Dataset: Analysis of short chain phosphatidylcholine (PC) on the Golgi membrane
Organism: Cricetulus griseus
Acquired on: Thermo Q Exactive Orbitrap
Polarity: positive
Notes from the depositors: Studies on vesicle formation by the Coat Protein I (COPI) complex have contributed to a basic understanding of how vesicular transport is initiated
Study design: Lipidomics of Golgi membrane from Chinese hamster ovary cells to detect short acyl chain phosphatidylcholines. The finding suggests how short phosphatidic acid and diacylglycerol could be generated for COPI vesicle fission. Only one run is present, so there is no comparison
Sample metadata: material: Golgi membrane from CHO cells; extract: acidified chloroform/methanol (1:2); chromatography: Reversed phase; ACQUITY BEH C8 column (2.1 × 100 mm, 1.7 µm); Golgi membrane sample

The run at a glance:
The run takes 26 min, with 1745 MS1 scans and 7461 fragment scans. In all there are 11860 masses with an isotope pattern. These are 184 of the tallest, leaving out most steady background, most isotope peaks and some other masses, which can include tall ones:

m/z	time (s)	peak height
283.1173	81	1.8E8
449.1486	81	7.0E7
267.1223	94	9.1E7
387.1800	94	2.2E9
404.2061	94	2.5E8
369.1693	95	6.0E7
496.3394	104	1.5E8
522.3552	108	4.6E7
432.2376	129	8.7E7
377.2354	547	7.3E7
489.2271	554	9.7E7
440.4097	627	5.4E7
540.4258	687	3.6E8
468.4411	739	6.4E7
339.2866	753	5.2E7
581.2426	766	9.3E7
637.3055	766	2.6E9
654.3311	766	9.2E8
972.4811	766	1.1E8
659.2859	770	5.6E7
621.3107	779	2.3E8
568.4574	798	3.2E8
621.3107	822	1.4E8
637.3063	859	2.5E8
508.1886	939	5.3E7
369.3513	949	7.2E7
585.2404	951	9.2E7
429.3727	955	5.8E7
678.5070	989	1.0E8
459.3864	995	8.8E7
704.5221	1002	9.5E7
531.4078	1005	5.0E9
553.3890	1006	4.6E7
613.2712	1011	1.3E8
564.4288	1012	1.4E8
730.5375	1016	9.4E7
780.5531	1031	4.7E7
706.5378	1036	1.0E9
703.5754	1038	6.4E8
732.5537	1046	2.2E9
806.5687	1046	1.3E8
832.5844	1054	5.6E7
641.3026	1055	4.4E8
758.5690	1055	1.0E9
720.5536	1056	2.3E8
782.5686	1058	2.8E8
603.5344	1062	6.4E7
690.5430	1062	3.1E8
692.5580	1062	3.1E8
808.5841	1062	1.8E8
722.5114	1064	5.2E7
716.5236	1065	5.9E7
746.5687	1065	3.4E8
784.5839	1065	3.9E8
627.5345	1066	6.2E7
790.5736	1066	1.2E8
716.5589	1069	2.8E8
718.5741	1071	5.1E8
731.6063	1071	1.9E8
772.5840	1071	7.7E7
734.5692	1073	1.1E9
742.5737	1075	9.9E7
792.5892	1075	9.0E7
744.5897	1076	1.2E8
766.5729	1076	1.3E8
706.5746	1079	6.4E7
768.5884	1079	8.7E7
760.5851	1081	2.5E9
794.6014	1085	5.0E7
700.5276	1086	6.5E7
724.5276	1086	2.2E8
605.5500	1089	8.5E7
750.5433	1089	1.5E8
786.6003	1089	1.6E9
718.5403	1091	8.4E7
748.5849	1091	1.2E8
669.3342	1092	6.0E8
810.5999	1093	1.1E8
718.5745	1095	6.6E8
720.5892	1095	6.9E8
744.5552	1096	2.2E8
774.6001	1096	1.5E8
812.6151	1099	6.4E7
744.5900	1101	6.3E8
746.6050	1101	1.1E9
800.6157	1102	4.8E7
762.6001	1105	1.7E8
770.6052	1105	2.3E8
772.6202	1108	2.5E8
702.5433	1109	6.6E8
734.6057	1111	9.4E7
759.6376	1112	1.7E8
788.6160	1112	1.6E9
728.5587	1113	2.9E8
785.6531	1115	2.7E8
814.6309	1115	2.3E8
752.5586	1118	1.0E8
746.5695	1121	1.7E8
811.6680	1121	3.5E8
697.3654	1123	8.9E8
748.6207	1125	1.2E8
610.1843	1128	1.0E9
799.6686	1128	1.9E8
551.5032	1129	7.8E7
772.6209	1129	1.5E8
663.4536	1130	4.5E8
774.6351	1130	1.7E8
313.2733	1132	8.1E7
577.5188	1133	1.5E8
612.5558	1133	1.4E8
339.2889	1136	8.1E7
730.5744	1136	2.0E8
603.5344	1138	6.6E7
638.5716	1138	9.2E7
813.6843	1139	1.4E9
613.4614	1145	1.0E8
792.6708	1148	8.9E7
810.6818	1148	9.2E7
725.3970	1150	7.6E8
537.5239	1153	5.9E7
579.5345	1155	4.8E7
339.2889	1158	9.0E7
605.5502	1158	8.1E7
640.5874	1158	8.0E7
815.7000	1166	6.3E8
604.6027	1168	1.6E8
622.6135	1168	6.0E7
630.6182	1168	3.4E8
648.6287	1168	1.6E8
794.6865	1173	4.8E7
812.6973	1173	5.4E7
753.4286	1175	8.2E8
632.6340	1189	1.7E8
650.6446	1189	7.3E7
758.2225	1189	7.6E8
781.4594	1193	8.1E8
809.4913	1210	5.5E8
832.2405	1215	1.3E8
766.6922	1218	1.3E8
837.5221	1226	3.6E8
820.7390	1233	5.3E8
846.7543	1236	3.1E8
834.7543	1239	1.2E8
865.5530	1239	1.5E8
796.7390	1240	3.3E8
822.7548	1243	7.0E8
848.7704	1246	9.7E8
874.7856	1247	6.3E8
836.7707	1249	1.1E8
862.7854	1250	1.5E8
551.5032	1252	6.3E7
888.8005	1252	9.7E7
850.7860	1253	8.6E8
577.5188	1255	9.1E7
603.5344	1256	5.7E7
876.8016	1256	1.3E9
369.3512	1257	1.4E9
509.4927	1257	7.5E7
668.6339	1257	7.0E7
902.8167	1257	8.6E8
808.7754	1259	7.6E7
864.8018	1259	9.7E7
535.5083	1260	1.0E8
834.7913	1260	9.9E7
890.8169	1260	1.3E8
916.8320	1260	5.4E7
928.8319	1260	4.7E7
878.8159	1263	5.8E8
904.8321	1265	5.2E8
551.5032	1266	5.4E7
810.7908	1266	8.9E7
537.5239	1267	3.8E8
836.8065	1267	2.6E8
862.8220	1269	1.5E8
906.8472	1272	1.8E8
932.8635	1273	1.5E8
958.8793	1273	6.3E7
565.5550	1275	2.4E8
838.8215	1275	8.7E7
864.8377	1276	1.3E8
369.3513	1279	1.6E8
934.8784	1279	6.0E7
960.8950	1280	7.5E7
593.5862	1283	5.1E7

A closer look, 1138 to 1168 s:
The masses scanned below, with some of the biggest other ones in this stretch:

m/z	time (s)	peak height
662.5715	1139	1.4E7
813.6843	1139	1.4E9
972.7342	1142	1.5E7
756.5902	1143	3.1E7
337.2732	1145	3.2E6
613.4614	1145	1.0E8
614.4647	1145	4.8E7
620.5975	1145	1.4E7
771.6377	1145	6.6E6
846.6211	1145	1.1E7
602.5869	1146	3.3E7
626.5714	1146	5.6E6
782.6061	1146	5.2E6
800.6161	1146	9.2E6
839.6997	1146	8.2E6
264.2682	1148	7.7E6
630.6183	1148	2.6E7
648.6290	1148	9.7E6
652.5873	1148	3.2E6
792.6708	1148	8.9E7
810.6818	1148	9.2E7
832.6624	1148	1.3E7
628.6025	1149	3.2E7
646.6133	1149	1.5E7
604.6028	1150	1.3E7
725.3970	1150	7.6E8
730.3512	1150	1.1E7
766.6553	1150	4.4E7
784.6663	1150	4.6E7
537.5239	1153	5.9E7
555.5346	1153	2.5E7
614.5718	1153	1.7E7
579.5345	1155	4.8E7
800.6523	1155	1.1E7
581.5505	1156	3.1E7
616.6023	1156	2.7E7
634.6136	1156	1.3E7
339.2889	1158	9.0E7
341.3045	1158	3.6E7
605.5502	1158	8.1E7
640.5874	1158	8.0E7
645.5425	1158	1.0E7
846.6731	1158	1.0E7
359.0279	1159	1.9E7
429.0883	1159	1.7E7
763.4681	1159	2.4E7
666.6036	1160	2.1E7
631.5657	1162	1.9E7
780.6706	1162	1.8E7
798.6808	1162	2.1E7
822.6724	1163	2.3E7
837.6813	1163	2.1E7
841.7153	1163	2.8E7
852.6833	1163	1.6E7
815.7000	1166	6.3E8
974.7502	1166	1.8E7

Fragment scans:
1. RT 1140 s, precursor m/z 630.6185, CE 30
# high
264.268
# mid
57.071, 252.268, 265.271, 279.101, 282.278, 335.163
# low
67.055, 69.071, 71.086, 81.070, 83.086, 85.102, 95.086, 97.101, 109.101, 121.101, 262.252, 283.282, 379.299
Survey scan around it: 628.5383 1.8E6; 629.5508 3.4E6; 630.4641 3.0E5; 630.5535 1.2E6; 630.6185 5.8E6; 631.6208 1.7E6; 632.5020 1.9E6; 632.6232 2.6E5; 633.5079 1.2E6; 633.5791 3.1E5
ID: Level 3: Cer 18:1;O2/24:1 | C42H81NO3 | [M+H-H2O]+. Double-bond positions are not determined.
Assigned peaks:
- 57.071: C4H9+
- 95.086: C7H11+

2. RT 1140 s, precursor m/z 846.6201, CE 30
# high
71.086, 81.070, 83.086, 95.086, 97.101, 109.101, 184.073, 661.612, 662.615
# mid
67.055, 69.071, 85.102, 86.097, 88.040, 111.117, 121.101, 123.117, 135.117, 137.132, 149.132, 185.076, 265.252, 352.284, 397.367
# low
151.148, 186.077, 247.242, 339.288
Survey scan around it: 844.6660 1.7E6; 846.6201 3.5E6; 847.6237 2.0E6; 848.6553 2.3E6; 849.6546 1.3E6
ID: Lipid: PS 40:1 (C46H88NO10P, [M+H]+). Sum composition; the individual chains are not resolved.
Assigned peaks:
- 67.055: C5H7+
- 69.071: C5H9+
- 71.086: C5H11+
- 81.070: C6H9+
- 83.086: C6H11+
- 85.102: C6H13+
- 88.040: C3H6NO2+
- 95.086: C7H11+
- 97.101: C7H13+
- 109.101: C8H13+
- 111.117: C8H15+
- 121.101: C9H13+
- 135.117: C10H15+
- 137.132: C10H17+
- 149.132: C11H17+
- 151.148: C11H19+
- 661.612: C43H81O4+ (loss of C3H8NO6P)

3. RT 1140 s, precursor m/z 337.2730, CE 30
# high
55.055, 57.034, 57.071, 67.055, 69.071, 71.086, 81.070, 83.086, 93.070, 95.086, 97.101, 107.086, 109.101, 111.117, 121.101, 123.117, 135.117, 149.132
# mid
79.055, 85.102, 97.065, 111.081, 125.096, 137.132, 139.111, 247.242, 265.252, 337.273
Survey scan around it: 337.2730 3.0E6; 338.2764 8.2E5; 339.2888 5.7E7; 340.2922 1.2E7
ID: Likely the lipid MG 18:2 (C21H38O4, [M+H-H2O]+). (p = 0.89).
Assigned peaks:
- 55.055: C4H7+
- 57.034: C3H5O+
- 57.071: C4H9+
- 67.055: C5H7+
- 69.071: C5H9+
- 71.086: C5H11+
- 79.055: C6H7+
- 81.070: C6H9+
- 83.086: C6H11+
- 85.102: C6H13+
- 93.070: C7H9+
- 95.086: C7H11+
- 97.065: C6H9O+
- 97.101: C7H13+
- 107.086: C8H11+
- 109.101: C8H13+
- 111.081: C7H11O+
- 111.117: C8H15+
- 121.101: C9H13+
- 125.096: C8H13O+
- 135.117: C10H15+
- 137.132: C10H17+
- 139.111: C9H15O+ (loss of C12H22O2)
- 149.132: C11H17+ (loss of C10H20O3)
- 247.242: C18H31+ (loss of C3H6O3)
- 337.273: C21H37O3+ (precursor)

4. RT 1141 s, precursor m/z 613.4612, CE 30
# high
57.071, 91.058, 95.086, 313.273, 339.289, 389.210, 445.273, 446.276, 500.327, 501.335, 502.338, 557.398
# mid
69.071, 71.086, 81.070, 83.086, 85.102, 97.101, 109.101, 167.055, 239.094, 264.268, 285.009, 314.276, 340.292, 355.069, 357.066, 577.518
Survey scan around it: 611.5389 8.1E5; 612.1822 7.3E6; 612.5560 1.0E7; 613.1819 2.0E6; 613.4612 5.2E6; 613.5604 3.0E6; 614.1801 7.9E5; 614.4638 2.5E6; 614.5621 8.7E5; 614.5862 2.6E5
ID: By mass alone: 109.101 C8H13+, 97.101 C7H13+, 95.086 C7H11+, 85.102 C6H13+, 83.086 C6H11+, 81.070 C6H9+, 71.086 C5H11+, 69.071 C5H9+. The spectrum may be mixed.

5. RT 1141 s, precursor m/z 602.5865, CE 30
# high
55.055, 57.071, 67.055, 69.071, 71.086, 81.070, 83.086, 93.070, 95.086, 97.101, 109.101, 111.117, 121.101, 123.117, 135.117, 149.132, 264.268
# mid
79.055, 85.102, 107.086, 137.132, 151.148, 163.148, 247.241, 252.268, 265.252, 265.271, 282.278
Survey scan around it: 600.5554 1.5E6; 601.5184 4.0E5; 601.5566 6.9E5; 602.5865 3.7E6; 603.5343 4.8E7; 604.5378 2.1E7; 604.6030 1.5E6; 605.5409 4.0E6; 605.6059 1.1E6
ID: Fragments are those of a ceramide. Mass fits Cer 18:1;O2/22:1, C40H77NO3, as [M+H-H2O]+. Double-bond positions are not determined.
Assigned peaks:
- 55.055: C4H7+
- 57.071: C4H9+
- 67.055: C5H7+
- 69.071: C5H9+
- 71.086: C5H11+
- 79.055: C6H7+
- 81.070: C6H9+
- 83.086: C6H11+
- 85.102: C6H13+
- 93.070: C7H9+
- 95.086: C7H11+
- 97.101: C7H13+
- 107.086: C8H11+
- 109.101: C8H13+
- 111.117: C8H15+
- 121.101: C9H13+
- 135.117: C10H15+
- 137.132: C10H17+
- 149.132: C11H17+
- 151.148: C11H19+
- 163.148: C12H19+
- 265.252: C18H33O+

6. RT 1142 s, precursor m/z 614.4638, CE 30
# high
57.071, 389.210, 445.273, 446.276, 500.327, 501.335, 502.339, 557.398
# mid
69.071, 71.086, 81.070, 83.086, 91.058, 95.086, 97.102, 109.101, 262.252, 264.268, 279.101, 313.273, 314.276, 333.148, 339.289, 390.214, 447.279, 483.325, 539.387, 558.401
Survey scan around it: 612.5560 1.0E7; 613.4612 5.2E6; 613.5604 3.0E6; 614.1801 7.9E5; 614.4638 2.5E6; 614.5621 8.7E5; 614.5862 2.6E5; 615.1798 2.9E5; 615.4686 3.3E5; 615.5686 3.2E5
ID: Losses from the precursor: C4H8 to 558.401. By mass alone: 109.101 C8H13+, 97.102 C7H13+, 95.086 C7H11+, 83.086 C6H11+, 81.070 C6H9+, 71.086 C5H11+, 69.071 C5H9+.

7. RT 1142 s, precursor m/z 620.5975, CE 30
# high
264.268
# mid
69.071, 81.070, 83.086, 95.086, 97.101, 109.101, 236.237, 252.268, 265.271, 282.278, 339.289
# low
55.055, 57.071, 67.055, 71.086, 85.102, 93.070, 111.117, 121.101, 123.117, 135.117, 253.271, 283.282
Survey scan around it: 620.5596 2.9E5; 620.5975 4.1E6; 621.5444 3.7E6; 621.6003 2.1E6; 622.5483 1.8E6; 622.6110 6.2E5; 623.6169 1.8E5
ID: Elutes with scan 5, and together they fit one molecule, C40H77NO3, as [M+H-H2O]+ there and [M+H]+ here. ceramide; Cer 18:1;O2/22:1; C40H77NO3; [M+H]+.
Assigned peaks:
- 57.071: C4H9+
- 69.071: C5H9+
- 81.070: C6H9+
- 83.086: C6H11+
- 95.086: C7H11+
- 97.101: C7H13+
- 109.101: C8H13+
- 121.101: C9H13+
- 135.117: C10H15+
- 236.237: C16H30N+

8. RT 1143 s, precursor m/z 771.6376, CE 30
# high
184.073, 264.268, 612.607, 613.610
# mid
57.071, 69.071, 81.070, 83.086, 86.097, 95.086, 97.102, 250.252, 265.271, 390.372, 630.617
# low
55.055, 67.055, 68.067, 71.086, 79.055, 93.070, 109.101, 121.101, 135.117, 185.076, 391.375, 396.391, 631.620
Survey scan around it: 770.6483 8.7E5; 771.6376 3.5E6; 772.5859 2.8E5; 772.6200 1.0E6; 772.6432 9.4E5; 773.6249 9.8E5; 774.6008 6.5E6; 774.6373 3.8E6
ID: Composition C44H88N2O6P+; not identified further.

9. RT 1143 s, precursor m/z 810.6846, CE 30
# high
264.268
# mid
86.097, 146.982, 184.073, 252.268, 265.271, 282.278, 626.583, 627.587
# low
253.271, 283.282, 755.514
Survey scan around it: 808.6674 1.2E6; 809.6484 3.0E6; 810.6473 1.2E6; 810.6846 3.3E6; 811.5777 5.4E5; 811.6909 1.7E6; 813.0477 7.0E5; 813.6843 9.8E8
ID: Level 3: HexCer 18:1;O2/24:1 | C48H91NO8 | [M+H]+.

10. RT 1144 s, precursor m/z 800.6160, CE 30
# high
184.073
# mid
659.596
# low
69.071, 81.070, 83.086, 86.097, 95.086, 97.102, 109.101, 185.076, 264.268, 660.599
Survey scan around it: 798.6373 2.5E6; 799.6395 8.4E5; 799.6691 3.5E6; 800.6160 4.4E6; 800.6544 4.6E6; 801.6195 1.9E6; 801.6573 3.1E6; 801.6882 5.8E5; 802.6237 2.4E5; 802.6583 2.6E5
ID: Composition C45H87NO8P+; not identified further. (p = 0.98). Class: Glycerophospholipids.
Assigned peaks:
- 86.097: C5H12N+
- 184.073: C5H15NO4P+
- 659.596: C43H79O4+ (loss of C2H8NO4P)

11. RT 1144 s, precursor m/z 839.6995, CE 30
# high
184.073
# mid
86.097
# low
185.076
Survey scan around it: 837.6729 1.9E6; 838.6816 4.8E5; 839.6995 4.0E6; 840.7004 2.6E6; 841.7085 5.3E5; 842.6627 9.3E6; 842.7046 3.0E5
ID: Lipid: SM 44:3;O2 (C49H95N2O6P, [M+H]+).
Assigned peaks:
- 86.097: C5H12N+
- 184.073: C5H15NO4P+

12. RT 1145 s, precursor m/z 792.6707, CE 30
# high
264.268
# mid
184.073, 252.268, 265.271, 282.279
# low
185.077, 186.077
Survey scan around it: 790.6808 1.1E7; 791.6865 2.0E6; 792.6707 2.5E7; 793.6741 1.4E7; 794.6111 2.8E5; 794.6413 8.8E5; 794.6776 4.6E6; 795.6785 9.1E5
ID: Appears at about the same time as scan 9, and the two masses fit one molecule, C48H91NO8, as [M+H]+ there and [M+H-H2O]+ here. That would make the ion C48H90NO7+.

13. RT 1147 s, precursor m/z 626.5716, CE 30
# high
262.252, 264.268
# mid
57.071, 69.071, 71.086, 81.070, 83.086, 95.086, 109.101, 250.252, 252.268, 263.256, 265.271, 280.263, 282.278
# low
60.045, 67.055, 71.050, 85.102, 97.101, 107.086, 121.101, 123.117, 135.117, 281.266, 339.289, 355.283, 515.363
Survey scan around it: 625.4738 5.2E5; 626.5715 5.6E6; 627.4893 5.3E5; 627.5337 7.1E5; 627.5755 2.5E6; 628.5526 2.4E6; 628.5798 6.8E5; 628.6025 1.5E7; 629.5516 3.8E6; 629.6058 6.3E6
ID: Ion formula probably C38H76NO5+.

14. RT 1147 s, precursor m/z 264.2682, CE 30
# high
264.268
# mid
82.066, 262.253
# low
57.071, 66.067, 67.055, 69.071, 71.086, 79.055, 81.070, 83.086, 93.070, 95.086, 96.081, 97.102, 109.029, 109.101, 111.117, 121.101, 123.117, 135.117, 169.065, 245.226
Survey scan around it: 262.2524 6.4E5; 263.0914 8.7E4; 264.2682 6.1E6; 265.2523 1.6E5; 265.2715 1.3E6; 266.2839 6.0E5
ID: Composition C18H34N+; not identified further. Possibly formed in the source. (p = 0.99).
Assigned peaks:
- 57.071: C4H9+
- 67.055: C5H7+ (loss of C13H27N)
- 69.071: C5H9+ (loss of C13H25N)
- 71.086: C5H11+ (loss of C13H23N)
- 79.055: C6H7+ (loss of C12H27N)
- 81.070: C6H9+ (loss of C12H25N)
- 82.066: C5H8N+ (loss of C13H26)
- 83.086: C6H11+ (loss of C12H23N)
- 93.070: C7H9+ (loss of C11H25N)
- 95.086: C7H11+ (loss of C11H23N)
- 96.081: C6H10N+ (loss of C12H24)
- 97.102: C7H13+ (loss of C11H21N)
- 109.101: C8H13+ (loss of C10H21N)
- 111.117: C8H15+ (loss of C10H19N)
- 121.101: C9H13+ (loss of C9H21N)
- 135.117: C10H15+ (loss of C8H19N)
- 264.268: C18H34N+ (precursor)

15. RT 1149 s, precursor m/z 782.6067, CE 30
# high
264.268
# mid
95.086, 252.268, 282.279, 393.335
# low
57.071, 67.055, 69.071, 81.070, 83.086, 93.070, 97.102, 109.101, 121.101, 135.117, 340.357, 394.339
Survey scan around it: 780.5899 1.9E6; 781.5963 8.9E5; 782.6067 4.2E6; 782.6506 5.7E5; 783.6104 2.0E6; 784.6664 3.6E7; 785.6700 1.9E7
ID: Ion formula probably C45H85NO7P+.

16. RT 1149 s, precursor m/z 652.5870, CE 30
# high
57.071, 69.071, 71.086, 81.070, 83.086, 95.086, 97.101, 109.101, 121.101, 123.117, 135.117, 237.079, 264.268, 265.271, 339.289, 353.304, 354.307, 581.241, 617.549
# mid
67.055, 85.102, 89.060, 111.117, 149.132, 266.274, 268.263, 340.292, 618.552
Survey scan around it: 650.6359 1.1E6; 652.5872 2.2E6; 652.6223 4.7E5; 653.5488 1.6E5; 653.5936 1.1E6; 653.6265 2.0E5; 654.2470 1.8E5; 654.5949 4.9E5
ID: Composition C40H78NO5+; not identified further. (p = 1.00). Class: Glycerolipids.
Assigned peaks:
- 57.071: C4H9+
- 67.055: C5H7+
- 69.071: C5H9+
- 71.086: C5H11+
- 81.070: C6H9+
- 83.086: C6H11+
- 85.102: C6H13+
- 95.086: C7H11+
- 97.101: C7H13+
- 109.101: C8H13+
- 111.117: C8H15+
- 121.101: C9H13+
- 135.117: C10H15+
- 149.132: C11H17+
- 264.268: C18H34N+
- 617.549: C40H73O4+ (loss of H2O + NH3)

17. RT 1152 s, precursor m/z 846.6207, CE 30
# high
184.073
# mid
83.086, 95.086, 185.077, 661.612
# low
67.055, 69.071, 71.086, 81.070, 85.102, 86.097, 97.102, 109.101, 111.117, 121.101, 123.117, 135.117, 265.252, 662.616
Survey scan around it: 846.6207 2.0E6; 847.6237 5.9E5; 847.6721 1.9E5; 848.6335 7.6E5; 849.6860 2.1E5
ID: Likely the lipid PS 40:1 (C46H88NO10P, [M+H]+). (p = 0.78).
Assigned peaks:
- 69.071: C5H9+
- 71.086: C5H11+
- 81.070: C6H9+
- 83.086: C6H11+
- 86.097: C5H12N+
- 95.086: C7H11+
- 97.102: C7H13+
- 109.101: C8H13+
- 184.073: C5H15NO4P+
- 661.612: C43H81O4+ (loss of C3H8NO6P)

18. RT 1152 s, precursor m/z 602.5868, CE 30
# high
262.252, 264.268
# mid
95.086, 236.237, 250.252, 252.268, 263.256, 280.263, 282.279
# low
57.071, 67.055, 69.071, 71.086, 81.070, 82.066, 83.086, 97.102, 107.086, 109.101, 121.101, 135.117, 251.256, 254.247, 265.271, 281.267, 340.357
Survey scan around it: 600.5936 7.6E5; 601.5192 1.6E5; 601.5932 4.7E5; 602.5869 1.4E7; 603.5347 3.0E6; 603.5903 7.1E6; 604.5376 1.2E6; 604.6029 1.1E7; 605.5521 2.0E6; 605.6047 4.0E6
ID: [M+H-H2O]+ of Cer 40:2;O2, C40H77NO3 (rule-based lipid annotation).
Assigned peaks:
- 81.070: C6H9+
- 95.086: C7H11+
- 109.101: C8H13+
- 236.237: C16H30N+
- 250.252: C17H32N+
- 282.279: C18H36NO+

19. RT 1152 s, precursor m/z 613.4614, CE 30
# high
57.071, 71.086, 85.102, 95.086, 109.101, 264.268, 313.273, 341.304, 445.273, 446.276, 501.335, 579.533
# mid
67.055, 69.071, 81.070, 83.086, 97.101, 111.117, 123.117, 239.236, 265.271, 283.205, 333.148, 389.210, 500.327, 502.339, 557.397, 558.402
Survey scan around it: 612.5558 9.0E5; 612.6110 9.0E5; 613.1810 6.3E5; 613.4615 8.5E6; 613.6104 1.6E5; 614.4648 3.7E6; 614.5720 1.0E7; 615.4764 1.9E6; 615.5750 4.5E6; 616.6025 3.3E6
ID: By mass alone: 111.117 C8H15+, 109.101 C8H13+, 97.101 C7H13+, 95.086 C7H11+, 85.102 C6H13+, 83.086 C6H11+, 81.070 C6H9+, 71.086 C5H11+, 69.071 C5H9+, 67.055 C5H7+.

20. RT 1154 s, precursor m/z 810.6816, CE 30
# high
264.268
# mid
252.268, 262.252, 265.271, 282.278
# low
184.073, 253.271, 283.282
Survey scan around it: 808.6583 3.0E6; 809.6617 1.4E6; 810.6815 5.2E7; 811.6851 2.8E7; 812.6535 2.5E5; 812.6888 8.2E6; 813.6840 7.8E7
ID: HexCer 18:1;O2/24:1, C48H91NO8, [M+H]+; hexosylceramide by its class-specific fragments.

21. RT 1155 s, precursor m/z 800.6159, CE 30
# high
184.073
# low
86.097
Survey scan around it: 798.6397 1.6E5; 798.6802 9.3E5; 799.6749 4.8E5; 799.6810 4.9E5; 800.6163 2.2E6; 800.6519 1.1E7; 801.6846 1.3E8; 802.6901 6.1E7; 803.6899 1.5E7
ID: C45H87NO8P+; most likely C45H86NO8P as [M+H]+. No structure assigned. (p = 0.98). Class: Glycerophospholipids.
Assigned peaks:
- 86.097: C5H12N+
- 184.073: C5H15NO4P+

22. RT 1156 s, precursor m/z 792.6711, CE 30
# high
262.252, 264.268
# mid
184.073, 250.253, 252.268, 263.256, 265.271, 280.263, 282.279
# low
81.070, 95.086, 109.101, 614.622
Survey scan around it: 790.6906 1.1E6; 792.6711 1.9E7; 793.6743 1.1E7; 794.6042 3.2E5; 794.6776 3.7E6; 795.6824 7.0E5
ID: This mass peaks at the same time as that of scan 9, and the two masses fit one molecule, C48H91NO8, as [M+H]+ there and [M+H-H2O]+ here. The ion is then C48H90NO7+.

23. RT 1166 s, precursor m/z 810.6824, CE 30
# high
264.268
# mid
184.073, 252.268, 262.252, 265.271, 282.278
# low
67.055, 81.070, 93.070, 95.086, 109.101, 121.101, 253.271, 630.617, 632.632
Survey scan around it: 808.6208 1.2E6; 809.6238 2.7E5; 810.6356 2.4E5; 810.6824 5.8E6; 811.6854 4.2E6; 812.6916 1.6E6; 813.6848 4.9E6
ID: hexosylceramide; HexCer 18:1;O2/24:1; C48H91NO8; [M+H]+.

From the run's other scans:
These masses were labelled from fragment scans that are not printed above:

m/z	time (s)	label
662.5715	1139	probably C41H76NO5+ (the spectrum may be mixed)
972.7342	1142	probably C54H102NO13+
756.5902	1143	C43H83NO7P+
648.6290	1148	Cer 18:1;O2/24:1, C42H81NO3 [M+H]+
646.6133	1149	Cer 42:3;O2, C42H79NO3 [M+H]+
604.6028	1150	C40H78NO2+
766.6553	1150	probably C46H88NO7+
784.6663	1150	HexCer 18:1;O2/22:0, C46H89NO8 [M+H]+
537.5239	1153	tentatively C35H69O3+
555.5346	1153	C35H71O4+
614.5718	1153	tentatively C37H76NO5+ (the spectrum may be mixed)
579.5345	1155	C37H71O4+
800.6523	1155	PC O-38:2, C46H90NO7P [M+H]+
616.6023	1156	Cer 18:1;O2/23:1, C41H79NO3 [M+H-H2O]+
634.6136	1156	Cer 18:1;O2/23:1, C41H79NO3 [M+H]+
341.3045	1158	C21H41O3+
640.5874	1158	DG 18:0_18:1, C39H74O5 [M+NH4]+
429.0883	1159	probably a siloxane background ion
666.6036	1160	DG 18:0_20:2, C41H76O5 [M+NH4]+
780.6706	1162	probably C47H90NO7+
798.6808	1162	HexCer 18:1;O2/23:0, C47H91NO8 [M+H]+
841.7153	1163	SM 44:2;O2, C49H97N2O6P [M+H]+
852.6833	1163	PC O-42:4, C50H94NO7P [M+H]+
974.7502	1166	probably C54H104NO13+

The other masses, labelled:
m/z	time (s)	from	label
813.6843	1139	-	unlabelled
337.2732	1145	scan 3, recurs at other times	likely MG 18:2, C21H38O4 [M+H-H2O]+ (perhaps background, or a peak's tail)
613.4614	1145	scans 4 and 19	unlabelled
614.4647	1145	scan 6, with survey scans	probably an isotope peak of 613.4614
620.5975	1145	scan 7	Cer 18:1;O2/22:1, C40H77NO3 [M+H]+
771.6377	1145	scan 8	probably C44H88N2O6P+
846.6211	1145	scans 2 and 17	PS 40:1, C46H88NO10P [M+H]+
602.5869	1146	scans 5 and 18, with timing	probably [M+H-H2O]+ of the molecule that gives 620.5975 (Cer 18:1;O2/22:1)
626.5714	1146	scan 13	tentatively C38H76NO5+
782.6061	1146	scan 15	tentatively C45H85NO7P+
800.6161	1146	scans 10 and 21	probably C45H86NO8P [M+H]+
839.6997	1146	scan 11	SM 44:3;O2, C49H95N2O6P [M+H]+
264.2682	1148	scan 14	C18H34N+
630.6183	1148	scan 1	Cer 18:1;O2/24:1, C42H81NO3 [M+H-H2O]+
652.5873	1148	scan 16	C40H78NO5+
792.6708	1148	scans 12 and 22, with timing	probably [M+H-H2O]+ of the molecule that gives 810.6818 (HexCer 18:1;O2/24:1)
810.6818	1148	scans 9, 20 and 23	HexCer 18:1;O2/24:1, C48H91NO8 [M+H]+
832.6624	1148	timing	probably [M+Na]+ of the molecule that gives 810.6818 (HexCer 18:1;O2/24:1)
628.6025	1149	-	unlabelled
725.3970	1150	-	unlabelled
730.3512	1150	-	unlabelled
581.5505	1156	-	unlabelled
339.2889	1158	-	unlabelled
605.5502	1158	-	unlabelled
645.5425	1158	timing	probably [M+Na]+ of the molecule that gives 640.5874 (DG 18:0_18:1)
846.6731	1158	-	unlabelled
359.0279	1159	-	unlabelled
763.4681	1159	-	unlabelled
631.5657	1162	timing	probably [M+H-H2O]+ of the molecule that gives 666.6036 (DG 18:0_20:2)
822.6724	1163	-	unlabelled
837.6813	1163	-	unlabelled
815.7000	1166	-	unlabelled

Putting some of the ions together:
- At 1145 s, 2 masses probably come from one molecule, Cer 18:1;O2/22:1 (C40H77NO3): 620.5975 [M+H]+ and 602.5869 [M+H-H2O]+.
- At 1148 s, 3 masses probably come from one molecule, HexCer 18:1;O2/24:1 (C48H91NO8): 810.6818 [M+H]+, 832.6624 [M+Na]+ and 792.6708 [M+H-H2O]+.
- At 1158 s, 2 masses probably come from one molecule, DG 18:0_18:1 (C39H74O5): 640.5874 [M+NH4]+ and 645.5425 [M+Na]+.
- At 1160 s, 2 masses probably come from one molecule, DG 18:0_20:2 (C41H76O5): 666.6036 [M+NH4]+ and 631.5657 [M+H-H2O]+.